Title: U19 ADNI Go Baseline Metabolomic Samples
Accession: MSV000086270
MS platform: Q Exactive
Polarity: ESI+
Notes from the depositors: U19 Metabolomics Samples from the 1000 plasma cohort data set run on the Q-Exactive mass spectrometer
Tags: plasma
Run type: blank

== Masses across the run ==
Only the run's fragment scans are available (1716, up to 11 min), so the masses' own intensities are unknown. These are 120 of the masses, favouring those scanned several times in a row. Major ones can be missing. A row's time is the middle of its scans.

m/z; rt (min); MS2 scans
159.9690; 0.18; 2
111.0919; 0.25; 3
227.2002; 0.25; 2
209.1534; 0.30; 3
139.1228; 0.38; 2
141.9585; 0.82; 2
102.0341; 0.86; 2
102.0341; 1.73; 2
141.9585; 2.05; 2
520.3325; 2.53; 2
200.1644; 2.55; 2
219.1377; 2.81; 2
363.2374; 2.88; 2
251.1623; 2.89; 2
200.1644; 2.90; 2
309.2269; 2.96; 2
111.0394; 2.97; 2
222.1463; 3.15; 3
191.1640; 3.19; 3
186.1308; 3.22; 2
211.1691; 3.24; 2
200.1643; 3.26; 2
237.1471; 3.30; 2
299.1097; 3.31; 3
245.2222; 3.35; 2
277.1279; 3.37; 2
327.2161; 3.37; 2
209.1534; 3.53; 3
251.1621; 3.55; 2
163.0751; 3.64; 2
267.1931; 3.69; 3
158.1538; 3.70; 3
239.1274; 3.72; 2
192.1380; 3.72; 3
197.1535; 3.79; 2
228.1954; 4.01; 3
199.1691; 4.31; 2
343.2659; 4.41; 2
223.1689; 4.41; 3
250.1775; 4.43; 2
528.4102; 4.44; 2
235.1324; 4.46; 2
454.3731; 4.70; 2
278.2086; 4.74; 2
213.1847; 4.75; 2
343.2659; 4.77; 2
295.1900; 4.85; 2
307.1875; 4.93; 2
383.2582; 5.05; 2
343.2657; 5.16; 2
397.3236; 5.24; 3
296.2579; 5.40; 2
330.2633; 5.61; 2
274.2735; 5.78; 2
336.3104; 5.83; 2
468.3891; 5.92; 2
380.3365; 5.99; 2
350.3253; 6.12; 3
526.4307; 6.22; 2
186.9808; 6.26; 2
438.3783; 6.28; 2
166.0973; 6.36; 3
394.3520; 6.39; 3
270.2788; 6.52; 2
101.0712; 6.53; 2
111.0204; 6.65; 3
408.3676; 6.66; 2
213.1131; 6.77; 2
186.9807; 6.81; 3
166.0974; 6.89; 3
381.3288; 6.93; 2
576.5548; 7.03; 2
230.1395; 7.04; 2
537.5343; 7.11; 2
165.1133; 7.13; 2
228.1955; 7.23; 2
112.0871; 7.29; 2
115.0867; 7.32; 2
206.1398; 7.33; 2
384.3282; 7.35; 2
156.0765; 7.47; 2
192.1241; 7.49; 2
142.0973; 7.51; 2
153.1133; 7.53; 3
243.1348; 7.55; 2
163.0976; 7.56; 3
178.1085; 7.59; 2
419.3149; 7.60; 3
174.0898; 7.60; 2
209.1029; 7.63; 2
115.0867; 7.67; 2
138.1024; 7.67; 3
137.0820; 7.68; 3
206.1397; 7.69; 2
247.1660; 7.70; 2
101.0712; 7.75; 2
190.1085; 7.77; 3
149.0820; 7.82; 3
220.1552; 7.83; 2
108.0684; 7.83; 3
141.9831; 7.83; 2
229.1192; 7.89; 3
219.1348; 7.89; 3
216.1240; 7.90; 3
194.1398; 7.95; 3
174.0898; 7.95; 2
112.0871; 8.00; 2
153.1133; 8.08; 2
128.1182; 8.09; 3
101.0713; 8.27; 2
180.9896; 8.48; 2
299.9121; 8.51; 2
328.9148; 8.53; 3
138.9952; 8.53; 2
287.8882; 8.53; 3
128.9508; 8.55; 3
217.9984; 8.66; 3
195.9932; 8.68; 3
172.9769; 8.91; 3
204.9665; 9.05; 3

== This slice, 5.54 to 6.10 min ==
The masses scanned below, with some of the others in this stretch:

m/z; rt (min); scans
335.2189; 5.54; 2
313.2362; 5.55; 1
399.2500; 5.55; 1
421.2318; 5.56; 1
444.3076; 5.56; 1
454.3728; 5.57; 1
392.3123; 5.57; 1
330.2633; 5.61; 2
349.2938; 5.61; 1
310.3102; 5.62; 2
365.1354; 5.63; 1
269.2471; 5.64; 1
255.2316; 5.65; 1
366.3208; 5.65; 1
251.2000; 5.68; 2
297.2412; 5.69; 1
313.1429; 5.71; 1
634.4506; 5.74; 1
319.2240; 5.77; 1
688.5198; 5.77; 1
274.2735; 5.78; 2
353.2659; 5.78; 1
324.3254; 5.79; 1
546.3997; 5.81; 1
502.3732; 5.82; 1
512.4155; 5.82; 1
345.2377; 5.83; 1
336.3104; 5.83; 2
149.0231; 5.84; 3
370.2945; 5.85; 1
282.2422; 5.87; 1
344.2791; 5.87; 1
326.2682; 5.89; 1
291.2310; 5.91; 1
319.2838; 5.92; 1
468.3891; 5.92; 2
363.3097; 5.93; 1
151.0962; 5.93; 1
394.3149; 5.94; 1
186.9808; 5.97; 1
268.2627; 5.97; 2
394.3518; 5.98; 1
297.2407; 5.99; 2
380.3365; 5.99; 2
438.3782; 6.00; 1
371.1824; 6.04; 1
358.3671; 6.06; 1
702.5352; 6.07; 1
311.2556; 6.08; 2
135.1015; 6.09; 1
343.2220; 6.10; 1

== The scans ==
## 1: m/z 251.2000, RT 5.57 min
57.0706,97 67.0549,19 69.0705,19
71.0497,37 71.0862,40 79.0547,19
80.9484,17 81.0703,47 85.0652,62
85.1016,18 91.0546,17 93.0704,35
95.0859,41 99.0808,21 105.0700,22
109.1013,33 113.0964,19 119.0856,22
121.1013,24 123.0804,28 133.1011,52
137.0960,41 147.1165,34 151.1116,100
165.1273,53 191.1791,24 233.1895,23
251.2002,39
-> Ion formula C16H27O2+; adduct and structure open.
Peaks:
  m/z 251.2002 C16H27O2+ precursor
  m/z 233.1895 C16H25O+ loss of H2O
  m/z 191.1791 C14H23+ loss of C2H4O2
  m/z 165.1273 C11H17O+ loss of C5H10O
  m/z 151.1116 C10H15O+
  m/z 147.1165 C11H15+
  m/z 137.0960 C9H13O+
  m/z 133.1011 C10H13+
  m/z 123.0804 C8H11O+
  m/z 121.1013 C9H13+
  m/z 119.0856 C9H11+
  m/z 113.0964 C7H13O+
  m/z 109.1013 C8H13+
  m/z 105.0700 C8H9+
  m/z 99.0808 C6H11O+
  m/z 95.0859 C7H11+
  m/z 93.0704 C7H9+
  m/z 91.0546 C7H7+
  m/z 85.1016 C6H13+
  m/z 85.0652 C5H9O+
  m/z 81.0703 C6H9+
  m/z 79.0547 C6H7+
  m/z 71.0862 C5H11+
  m/z 71.0497 C4H7O+
  m/z 69.0705 C5H9+
  m/z 67.0549 C5H7+
  m/z 57.0706 C4H9+

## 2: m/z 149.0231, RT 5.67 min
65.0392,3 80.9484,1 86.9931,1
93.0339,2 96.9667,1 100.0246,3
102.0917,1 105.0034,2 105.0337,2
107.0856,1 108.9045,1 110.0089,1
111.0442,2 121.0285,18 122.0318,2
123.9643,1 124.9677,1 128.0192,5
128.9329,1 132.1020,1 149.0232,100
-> Ion formula C8H5O3+; adduct and structure open. Possibly formed in the source.
Peaks:
  m/z 149.0232 C8H5O3+ precursor
  m/z 121.0285 C7H5O2+ loss of CO
  m/z 105.0337 C7H5O+ loss of CO2
  m/z 93.0339 C6H5O+ loss of C2O2
  m/z 65.0392 C5H5+ loss of C3O3

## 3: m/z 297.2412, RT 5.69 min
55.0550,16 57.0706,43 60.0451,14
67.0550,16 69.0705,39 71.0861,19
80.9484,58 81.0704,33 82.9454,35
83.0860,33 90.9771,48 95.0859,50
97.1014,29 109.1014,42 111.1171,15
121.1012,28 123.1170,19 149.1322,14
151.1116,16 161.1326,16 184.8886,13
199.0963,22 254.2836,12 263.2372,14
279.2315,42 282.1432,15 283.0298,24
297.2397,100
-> Neutral losses: H2O to 279.2315. By mass alone: 151.1116 C10H15O+, 149.1322 C11H17+, 123.1170 C9H15+, 121.1012 C9H13+, 111.1171 C8H15+, 109.1014 C8H13+, 97.1014 C7H13+, 95.0859 C7H11+, 83.0860 C6H11+, 81.0704 C6H9+, 71.0861 C5H11+, 69.0705 C5H9+.

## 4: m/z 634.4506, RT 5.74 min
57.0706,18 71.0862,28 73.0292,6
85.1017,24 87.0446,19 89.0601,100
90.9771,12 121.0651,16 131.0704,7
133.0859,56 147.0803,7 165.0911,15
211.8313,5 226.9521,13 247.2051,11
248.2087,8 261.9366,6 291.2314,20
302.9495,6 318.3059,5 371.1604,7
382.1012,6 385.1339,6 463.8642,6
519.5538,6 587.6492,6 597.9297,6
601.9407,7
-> [M+NH4]+ of C33H60O10. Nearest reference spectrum Nonoxynol-9, CCCCCCCCCc1ccc(OCCOCCOCCOCCOCCOCCOCCOCCOCCO)cc1; the fit is partial, so an isomer is as likely.
Peaks:
  m/z 291.2314 C19H31O2+
  m/z 165.0911 C10H13O2+
  m/z 147.0803 C10H11O+
  m/z 133.0859 C6H13O3+
  m/z 131.0704 C6H11O3+
  m/z 121.0651 C8H9O+
  m/z 89.0601 C4H9O2+
  m/z 87.0446 C4H7O2+
  m/z 85.1017 C6H13+
  m/z 71.0862 C5H11+
  m/z 57.0706 C4H9+

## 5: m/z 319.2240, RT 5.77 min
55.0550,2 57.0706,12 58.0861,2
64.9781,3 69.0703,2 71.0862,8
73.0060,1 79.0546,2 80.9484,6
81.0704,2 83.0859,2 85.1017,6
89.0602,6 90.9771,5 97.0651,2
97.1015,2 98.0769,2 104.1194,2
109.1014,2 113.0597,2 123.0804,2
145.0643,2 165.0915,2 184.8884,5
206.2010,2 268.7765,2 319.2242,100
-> Ion formula C18H32NaO3+; adduct and structure open. This ion alone may not settle the call.
Peaks:
  m/z 319.2242 C18H32NaO3+ precursor
  m/z 165.0915 C10H13O2+
  m/z 123.0804 C8H11O+
  m/z 113.0597 C6H9O2+
  m/z 109.1014 C8H13+
  m/z 97.1015 C7H13+
  m/z 97.0651 C6H9O+
  m/z 85.1017 C6H13+
  m/z 83.0859 C6H11+
  m/z 81.0704 C6H9+
  m/z 79.0546 C6H7+
  m/z 71.0862 C5H11+
  m/z 69.0703 C5H9+
  m/z 57.0706 C4H9+
  m/z 55.0550 C4H7+

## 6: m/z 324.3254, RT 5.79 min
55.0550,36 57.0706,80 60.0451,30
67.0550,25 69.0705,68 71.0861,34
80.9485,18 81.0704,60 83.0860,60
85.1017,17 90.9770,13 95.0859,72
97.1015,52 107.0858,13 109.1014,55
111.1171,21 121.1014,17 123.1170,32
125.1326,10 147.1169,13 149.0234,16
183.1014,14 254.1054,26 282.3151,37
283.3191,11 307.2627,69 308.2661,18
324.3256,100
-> Ion formula C21H42NO+; adduct and structure open.
Peaks:
  m/z 324.3256 C21H42NO+ precursor
  m/z 282.3151 C19H40N+ loss of C2H2O
  m/z 147.1169 C11H15+
  m/z 125.1326 C9H17+
  m/z 123.1170 C9H15+
  m/z 121.1014 C9H13+
  m/z 111.1171 C8H15+
  m/z 109.1014 C8H13+
  m/z 107.0858 C8H11+
  m/z 97.1015 C7H13+
  m/z 95.0859 C7H11+
  m/z 85.1017 C6H13+
  m/z 83.0860 C6H11+
  m/z 81.0704 C6H9+
  m/z 71.0861 C5H11+
  m/z 69.0705 C5H9+
  m/z 67.0550 C5H7+
  m/z 60.0451 C2H6NO+
  m/z 57.0706 C4H9+
  m/z 55.0550 C4H7+

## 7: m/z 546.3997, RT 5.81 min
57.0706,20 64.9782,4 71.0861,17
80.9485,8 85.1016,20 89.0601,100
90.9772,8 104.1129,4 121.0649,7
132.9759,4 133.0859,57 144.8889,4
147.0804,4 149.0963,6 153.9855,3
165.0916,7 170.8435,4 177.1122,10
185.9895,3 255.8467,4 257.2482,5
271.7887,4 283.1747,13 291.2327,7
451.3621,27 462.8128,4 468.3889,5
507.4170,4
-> Likely formula C29H52O8 ([M+NH4]+, ion C29H56NO8+).
Peaks:
  m/z 451.3621 C24H51O7+ loss of C5H5NO
  m/z 291.2327 C19H31O2+
  m/z 283.1747 C12H27O7+
  m/z 257.2482 C16H33O2+
  m/z 165.0916 C10H13O2+
  m/z 149.0963 C10H13O+
  m/z 121.0649 C8H9O+
  m/z 85.1016 C6H13+
  m/z 71.0861 C5H11+
  m/z 57.0706 C4H9+
Candidates for C29H52O8 [M+NH4]+, with the chance of each:
  CCCCCCCCCc1ccc(OCCOCCOCCOCCOCCOCCOCCO)cc1 (43%)
  CCCCCCCCCc1ccccc1OCCOCCOCCOCCOCCOCCOCCO (16%)
  something else (41%)

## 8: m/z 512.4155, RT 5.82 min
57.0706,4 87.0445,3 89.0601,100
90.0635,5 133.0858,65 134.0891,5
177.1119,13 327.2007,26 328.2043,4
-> Likely formula C26H54O8 ([M+NH4]+, ion C26H58NO8+).
Peaks:
  m/z 327.2007 C14H31O8+
  m/z 177.1119 C8H17O4+
  m/z 133.0858 C6H13O3+
  m/z 89.0601 C4H9O2+

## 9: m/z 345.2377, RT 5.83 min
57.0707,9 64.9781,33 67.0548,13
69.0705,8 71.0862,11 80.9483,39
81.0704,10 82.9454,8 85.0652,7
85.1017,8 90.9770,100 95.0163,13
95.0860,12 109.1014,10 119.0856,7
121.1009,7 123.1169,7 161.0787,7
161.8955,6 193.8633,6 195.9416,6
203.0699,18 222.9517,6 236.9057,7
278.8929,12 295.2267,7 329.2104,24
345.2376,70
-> By mass alone: 123.1169 C9H15+, 121.1009 C9H13+, 119.0856 C9H11+, 109.1014 C8H13+, 95.0860 C7H11+, 85.1017 C6H13+, 85.0652 C5H9O+, 81.0704 C6H9+, 71.0862 C5H11+, 69.0705 C5H9+, 67.0548 C5H7+.

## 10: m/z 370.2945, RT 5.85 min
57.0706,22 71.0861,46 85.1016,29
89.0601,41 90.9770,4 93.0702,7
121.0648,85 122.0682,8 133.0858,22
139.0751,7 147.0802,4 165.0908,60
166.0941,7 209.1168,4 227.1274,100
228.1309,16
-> Likely formula C21H36O4 ([M+NH4]+, ion C21H40NO4+).
Peaks:
  m/z 227.1274 C12H19O4+
  m/z 165.0908 C10H13O2+
  m/z 147.0802 C10H11O+
  m/z 139.0751 C8H11O2+
  m/z 121.0648 C8H9O+
  m/z 93.0702 C7H9+
  m/z 85.1016 C6H13+
  m/z 71.0861 C5H11+
  m/z 57.0706 C4H9+

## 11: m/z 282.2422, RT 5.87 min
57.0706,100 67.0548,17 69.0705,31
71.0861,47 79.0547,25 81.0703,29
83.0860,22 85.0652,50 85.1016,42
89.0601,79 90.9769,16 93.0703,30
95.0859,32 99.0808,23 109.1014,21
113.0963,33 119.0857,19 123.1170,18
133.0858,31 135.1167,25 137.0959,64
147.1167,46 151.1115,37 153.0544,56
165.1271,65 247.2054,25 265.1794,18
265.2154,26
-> Ion formula C17H32NO2+; adduct and structure open.
Peaks:
  m/z 247.2054 C17H27O+ loss of H2O + NH3
  m/z 165.1271 C11H17O+
  m/z 151.1115 C10H15O+
  m/z 147.1167 C11H15+
  m/z 137.0959 C9H13O+
  m/z 135.1167 C10H15+
  m/z 123.1170 C9H15+
  m/z 119.0857 C9H11+
  m/z 113.0963 C7H13O+
  m/z 109.1014 C8H13+
  m/z 99.0808 C6H11O+
  m/z 95.0859 C7H11+
  m/z 93.0703 C7H9+
  m/z 85.1016 C6H13+
  m/z 85.0652 C5H9O+
  m/z 83.0860 C6H11+
  m/z 81.0703 C6H9+
  m/z 79.0547 C6H7+
  m/z 71.0861 C5H11+
  m/z 69.0705 C5H9+
  m/z 67.0548 C5H7+
  m/z 57.0706 C4H9+

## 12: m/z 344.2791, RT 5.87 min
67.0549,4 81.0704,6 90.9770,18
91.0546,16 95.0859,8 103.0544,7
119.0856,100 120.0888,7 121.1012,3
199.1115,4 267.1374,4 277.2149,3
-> Likely formula C19H34O4 ([M+NH4]+, ion C19H38NO4+).
Peaks:
  m/z 119.0856 C9H11+
  m/z 103.0544 C8H7+
  m/z 95.0859 C7H11+
  m/z 91.0546 C7H7+
  m/z 81.0704 C6H9+

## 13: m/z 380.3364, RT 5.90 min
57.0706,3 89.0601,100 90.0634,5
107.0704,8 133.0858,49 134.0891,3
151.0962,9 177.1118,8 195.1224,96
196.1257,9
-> [M+NH4]+ of C20H42O5; a weak lead is 3,6,9,12-Tetraoxatetracosan-1-ol, CCCCCCCCCCCCOCCOCCOCCOCCO or something close to it.
Peaks:
  m/z 195.1224 C8H19O5+
  m/z 151.0962 C6H15O4+
  m/z 107.0704 C4H11O3+

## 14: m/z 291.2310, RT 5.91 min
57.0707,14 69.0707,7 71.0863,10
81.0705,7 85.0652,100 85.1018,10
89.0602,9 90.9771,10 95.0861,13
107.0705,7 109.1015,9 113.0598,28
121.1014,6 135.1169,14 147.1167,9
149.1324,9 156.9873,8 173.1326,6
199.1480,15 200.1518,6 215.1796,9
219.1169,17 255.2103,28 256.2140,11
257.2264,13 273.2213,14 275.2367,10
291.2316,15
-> Ion formula C19H31O2+; adduct and structure open.
Peaks:
  m/z 291.2316 C19H31O2+ precursor
  m/z 273.2213 C19H29O+ loss of H2O
  m/z 255.2103 C19H27+ loss of 2 H2O
  m/z 215.1796 C16H23+ loss of C3H8O2
  m/z 173.1326 C13H17+
  m/z 149.1324 C11H17+
  m/z 147.1167 C11H15+
  m/z 135.1169 C10H15+
  m/z 121.1014 C9H13+
  m/z 113.0598 C6H9O2+
  m/z 109.1015 C8H13+
  m/z 95.0861 C7H11+
  m/z 85.1018 C6H13+
  m/z 85.0652 C5H9O+
  m/z 81.0705 C6H9+
  m/z 71.0863 C5H11+
  m/z 69.0707 C5H9+
  m/z 57.0707 C4H9+

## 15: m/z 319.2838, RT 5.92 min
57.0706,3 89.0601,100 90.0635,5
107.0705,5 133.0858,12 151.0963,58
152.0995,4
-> [M+H]+ of Triethylene Glycol Monododecyl Ether (C18H38O4); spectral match. C(CCCCCC)CCCCCOCCOCCOCCO Chain, branch and double-bond positions are not determined.
Peaks:
  m/z 151.0963 C6H15O4+
  m/z 107.0705 C4H11O3+
  m/z 57.0706 C4H9+

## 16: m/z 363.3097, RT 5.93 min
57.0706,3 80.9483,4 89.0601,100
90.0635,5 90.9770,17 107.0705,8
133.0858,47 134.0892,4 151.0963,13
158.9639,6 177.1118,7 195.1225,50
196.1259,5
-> Appears at about the same time as scan 13, and together they fit one molecule, C20H42O5, as [M+NH4]+ there and [M+H]+ here. So this ion is probably C20H43O5+.
Peaks:
  m/z 195.1225 C8H19O5+
  m/z 151.0963 C6H15O4+
  m/z 107.0705 C4H11O3+

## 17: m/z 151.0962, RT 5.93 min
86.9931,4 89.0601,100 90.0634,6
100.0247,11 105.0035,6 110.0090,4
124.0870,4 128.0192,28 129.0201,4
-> Ion formula C6H15O4+; adduct and structure open. Class: Organooxygen compounds. Possibly formed in the source.
Peaks:
  m/z 89.0601 C4H9O2+ loss of C2H6O2

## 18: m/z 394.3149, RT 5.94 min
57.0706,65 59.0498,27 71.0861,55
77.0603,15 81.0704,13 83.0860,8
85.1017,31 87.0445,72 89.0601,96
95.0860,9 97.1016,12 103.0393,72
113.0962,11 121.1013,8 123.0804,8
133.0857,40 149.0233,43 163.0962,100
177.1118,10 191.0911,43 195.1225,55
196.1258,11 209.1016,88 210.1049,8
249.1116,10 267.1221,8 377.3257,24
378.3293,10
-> Likely formula C20H40O6 ([M+NH4]+, ion C20H44NO6+).
Peaks:
  m/z 209.1016 C8H17O6+
  m/z 195.1225 C8H19O5+
  m/z 191.0911 C8H15O5+
  m/z 177.1118 C8H17O4+
  m/z 163.0962 C7H15O4+
  m/z 133.0857 C6H13O3+
  m/z 123.0804 C8H11O+
  m/z 121.1013 C9H13+
  m/z 113.0962 C7H13O+
  m/z 103.0393 C4H7O3+
  m/z 97.1016 C7H13+
  m/z 95.0860 C7H11+
  m/z 89.0601 C4H9O2+
  m/z 87.0445 C4H7O2+
  m/z 85.1017 C6H13+
  m/z 83.0860 C6H11+
  m/z 81.0704 C6H9+
  m/z 77.0603 C3H9O2+
  m/z 71.0861 C5H11+
  m/z 59.0498 C3H7O+
  m/z 57.0706 C4H9+
Candidates for C20H40O6 [M+NH4]+, with the chance of each:
  CCCCCCCCCCCCOC(=O)COCCOCCOCCO (in silico) (10%)
  2-[2-[2-(2-dodecoxyethoxy)ethoxy]ethoxy]acetic acid, CCCCCCCCCCCCOCCOCCOCCOCC(=O)O (4%)
  something else (86%)

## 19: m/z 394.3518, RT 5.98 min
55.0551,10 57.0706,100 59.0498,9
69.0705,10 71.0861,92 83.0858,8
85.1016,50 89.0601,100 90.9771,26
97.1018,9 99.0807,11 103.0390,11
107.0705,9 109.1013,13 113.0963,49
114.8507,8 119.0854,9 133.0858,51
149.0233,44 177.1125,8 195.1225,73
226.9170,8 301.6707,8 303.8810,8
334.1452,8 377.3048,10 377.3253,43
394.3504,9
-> Likely formula C21H44O5 ([M+NH4]+, ion C21H48NO5+).
Peaks:
  m/z 394.3504 C21H48NO5+ precursor
  m/z 377.3253 C21H45O5+ loss of NH3
  m/z 195.1225 C8H19O5+
  m/z 119.0854 C9H11+
  m/z 113.0963 C7H13O+
  m/z 109.1013 C8H13+
  m/z 107.0705 C4H11O3+
  m/z 103.0390 C4H7O3+
  m/z 99.0807 C6H11O+
  m/z 97.1018 C7H13+
  m/z 85.1016 C6H13+
  m/z 83.0858 C6H11+
  m/z 71.0861 C5H11+
  m/z 69.0705 C5H9+
  m/z 59.0498 C3H7O+
  m/z 57.0706 C4H9+
  m/z 55.0551 C4H7+

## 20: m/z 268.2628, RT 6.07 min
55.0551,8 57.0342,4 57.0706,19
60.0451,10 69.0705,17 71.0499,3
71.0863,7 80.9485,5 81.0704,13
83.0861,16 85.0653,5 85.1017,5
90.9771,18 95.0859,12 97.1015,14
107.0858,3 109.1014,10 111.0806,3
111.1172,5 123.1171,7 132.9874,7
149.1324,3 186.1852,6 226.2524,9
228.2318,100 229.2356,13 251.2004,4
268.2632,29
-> Ion formula C17H34NO+; adduct and structure open.
Peaks:
  m/z 268.2632 C17H34NO+ precursor
  m/z 228.2318 C14H30NO+ loss of C3H4
  m/z 226.2524 C15H32N+ loss of C2H2O
  m/z 186.1852 C11H24NO+ loss of C6H10
  m/z 123.1171 C9H15+
  m/z 111.1172 C8H15+
  m/z 109.1014 C8H13+
  m/z 97.1015 C7H13+
  m/z 95.0859 C7H11+
  m/z 85.1017 C6H13+
  m/z 85.0653 C5H9O+
  m/z 83.0861 C6H11+
  m/z 81.0704 C6H9+
  m/z 71.0863 C5H11+
  m/z 69.0705 C5H9+
  m/z 60.0451 C2H6NO+
  m/z 57.0706 C4H9+
  m/z 57.0342 C3H5O+
  m/z 55.0551 C4H7+

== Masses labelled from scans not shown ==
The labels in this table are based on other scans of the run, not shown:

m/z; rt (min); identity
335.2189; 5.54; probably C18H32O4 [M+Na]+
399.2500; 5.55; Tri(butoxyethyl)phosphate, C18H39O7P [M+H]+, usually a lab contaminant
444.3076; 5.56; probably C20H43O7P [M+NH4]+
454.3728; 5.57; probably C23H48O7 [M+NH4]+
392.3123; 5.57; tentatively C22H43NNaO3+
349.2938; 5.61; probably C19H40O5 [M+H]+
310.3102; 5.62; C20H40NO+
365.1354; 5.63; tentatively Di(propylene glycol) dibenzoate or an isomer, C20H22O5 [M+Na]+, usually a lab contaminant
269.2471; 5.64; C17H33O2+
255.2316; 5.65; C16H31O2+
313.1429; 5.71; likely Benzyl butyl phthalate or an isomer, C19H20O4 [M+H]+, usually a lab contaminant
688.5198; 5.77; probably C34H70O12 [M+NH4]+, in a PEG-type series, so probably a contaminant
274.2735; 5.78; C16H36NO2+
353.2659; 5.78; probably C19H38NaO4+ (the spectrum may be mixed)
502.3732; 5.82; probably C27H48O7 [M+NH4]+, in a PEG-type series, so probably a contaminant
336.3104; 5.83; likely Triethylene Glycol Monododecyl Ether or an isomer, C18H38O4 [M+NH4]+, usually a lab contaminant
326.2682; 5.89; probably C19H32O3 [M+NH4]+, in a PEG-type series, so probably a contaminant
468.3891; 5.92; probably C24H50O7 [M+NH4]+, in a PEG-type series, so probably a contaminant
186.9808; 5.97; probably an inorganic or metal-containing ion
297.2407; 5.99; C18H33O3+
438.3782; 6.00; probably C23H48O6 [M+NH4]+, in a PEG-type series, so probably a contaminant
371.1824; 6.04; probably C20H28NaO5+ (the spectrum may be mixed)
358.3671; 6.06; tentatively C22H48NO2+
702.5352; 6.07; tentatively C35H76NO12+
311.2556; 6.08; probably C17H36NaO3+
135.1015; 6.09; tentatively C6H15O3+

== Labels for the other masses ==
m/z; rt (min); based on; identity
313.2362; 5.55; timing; probably [M+H]+ of the molecule that gives 335.2189 (C18H32O4)
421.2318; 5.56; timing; probably [M+Na]+ of the molecule that gives 399.2500 (Tri(butoxyethyl)phosphate), usually a lab contaminant
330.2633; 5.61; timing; probably [M+NH4]+ of the molecule that gives 335.2189 (C18H32O4)
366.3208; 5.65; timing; probably [M+NH4]+ of the molecule that gives 349.2938 (C19H40O5)
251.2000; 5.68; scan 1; C16H27O2+
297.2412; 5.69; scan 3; unassigned
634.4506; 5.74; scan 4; tentatively Nonoxynol-9 or an isomer, C33H60O10 [M+NH4]+, usually a lab contaminant
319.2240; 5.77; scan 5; probably C18H32NaO3+
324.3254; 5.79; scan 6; C21H42NO+
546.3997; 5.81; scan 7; probably C29H52O8 [M+NH4]+, in a PEG-type series, so probably a contaminant
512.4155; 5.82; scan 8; probably C26H54O8 [M+NH4]+, in a PEG-type series, so probably a contaminant
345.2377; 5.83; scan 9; unassigned
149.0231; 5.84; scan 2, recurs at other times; C8H5O3+ (perhaps background, or a peak's tail)
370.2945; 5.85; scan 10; probably C21H36O4 [M+NH4]+, in a PEG-type series, so probably a contaminant
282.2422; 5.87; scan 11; C17H32NO2+, in a PEG-type series, so probably a contaminant
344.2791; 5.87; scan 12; probably C19H34O4 [M+NH4]+
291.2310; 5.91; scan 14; C19H31O2+
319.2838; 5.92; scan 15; putatively Triethylene Glycol Monododecyl Ether or an isomer, C18H38O4 [M+H]+, usually a lab contaminant
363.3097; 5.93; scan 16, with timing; probably [M+H]+ of the molecule that gives 380.3365 (tentatively 3,6,9,12-Tetraoxatetracosan-1-ol or an isomer), usually a lab contaminant
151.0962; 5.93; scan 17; C6H15O4+
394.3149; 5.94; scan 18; probably C20H40O6 [M+NH4]+
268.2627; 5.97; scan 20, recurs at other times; C17H34NO+ (perhaps background, or a peak's tail)
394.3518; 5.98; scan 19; probably C21H44O5 [M+NH4]+, in a PEG-type series, so probably a contaminant
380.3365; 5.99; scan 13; tentatively 3,6,9,12-Tetraoxatetracosan-1-ol or an isomer, C20H42O5 [M+NH4]+, usually a lab contaminant
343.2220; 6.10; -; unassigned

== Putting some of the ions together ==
- At 5.54 min, 3 masses probably come from one molecule, C18H32O4: 335.2189 [M+Na]+, 313.2362 [M+H]+ and 330.2633 [M+NH4]+.
- At 5.55 min, 2 masses probably come from one molecule, Tri(butoxyethyl)phosphate (C18H39O7P), usually a lab contaminant: 399.2500 [M+H]+ and 421.2318 [M+Na]+.
- At 5.61 min, 2 masses probably come from one molecule, C19H40O5: 349.2938 [M+H]+ and 366.3208 [M+NH4]+.
- At 5.99 min, 2 masses probably come from one molecule, tentatively 3,6,9,12-Tetraoxatetracosan-1-ol or an isomer (C20H42O5), usually a lab contaminant: 380.3365 [M+NH4]+ and 363.3097 [M+H]+.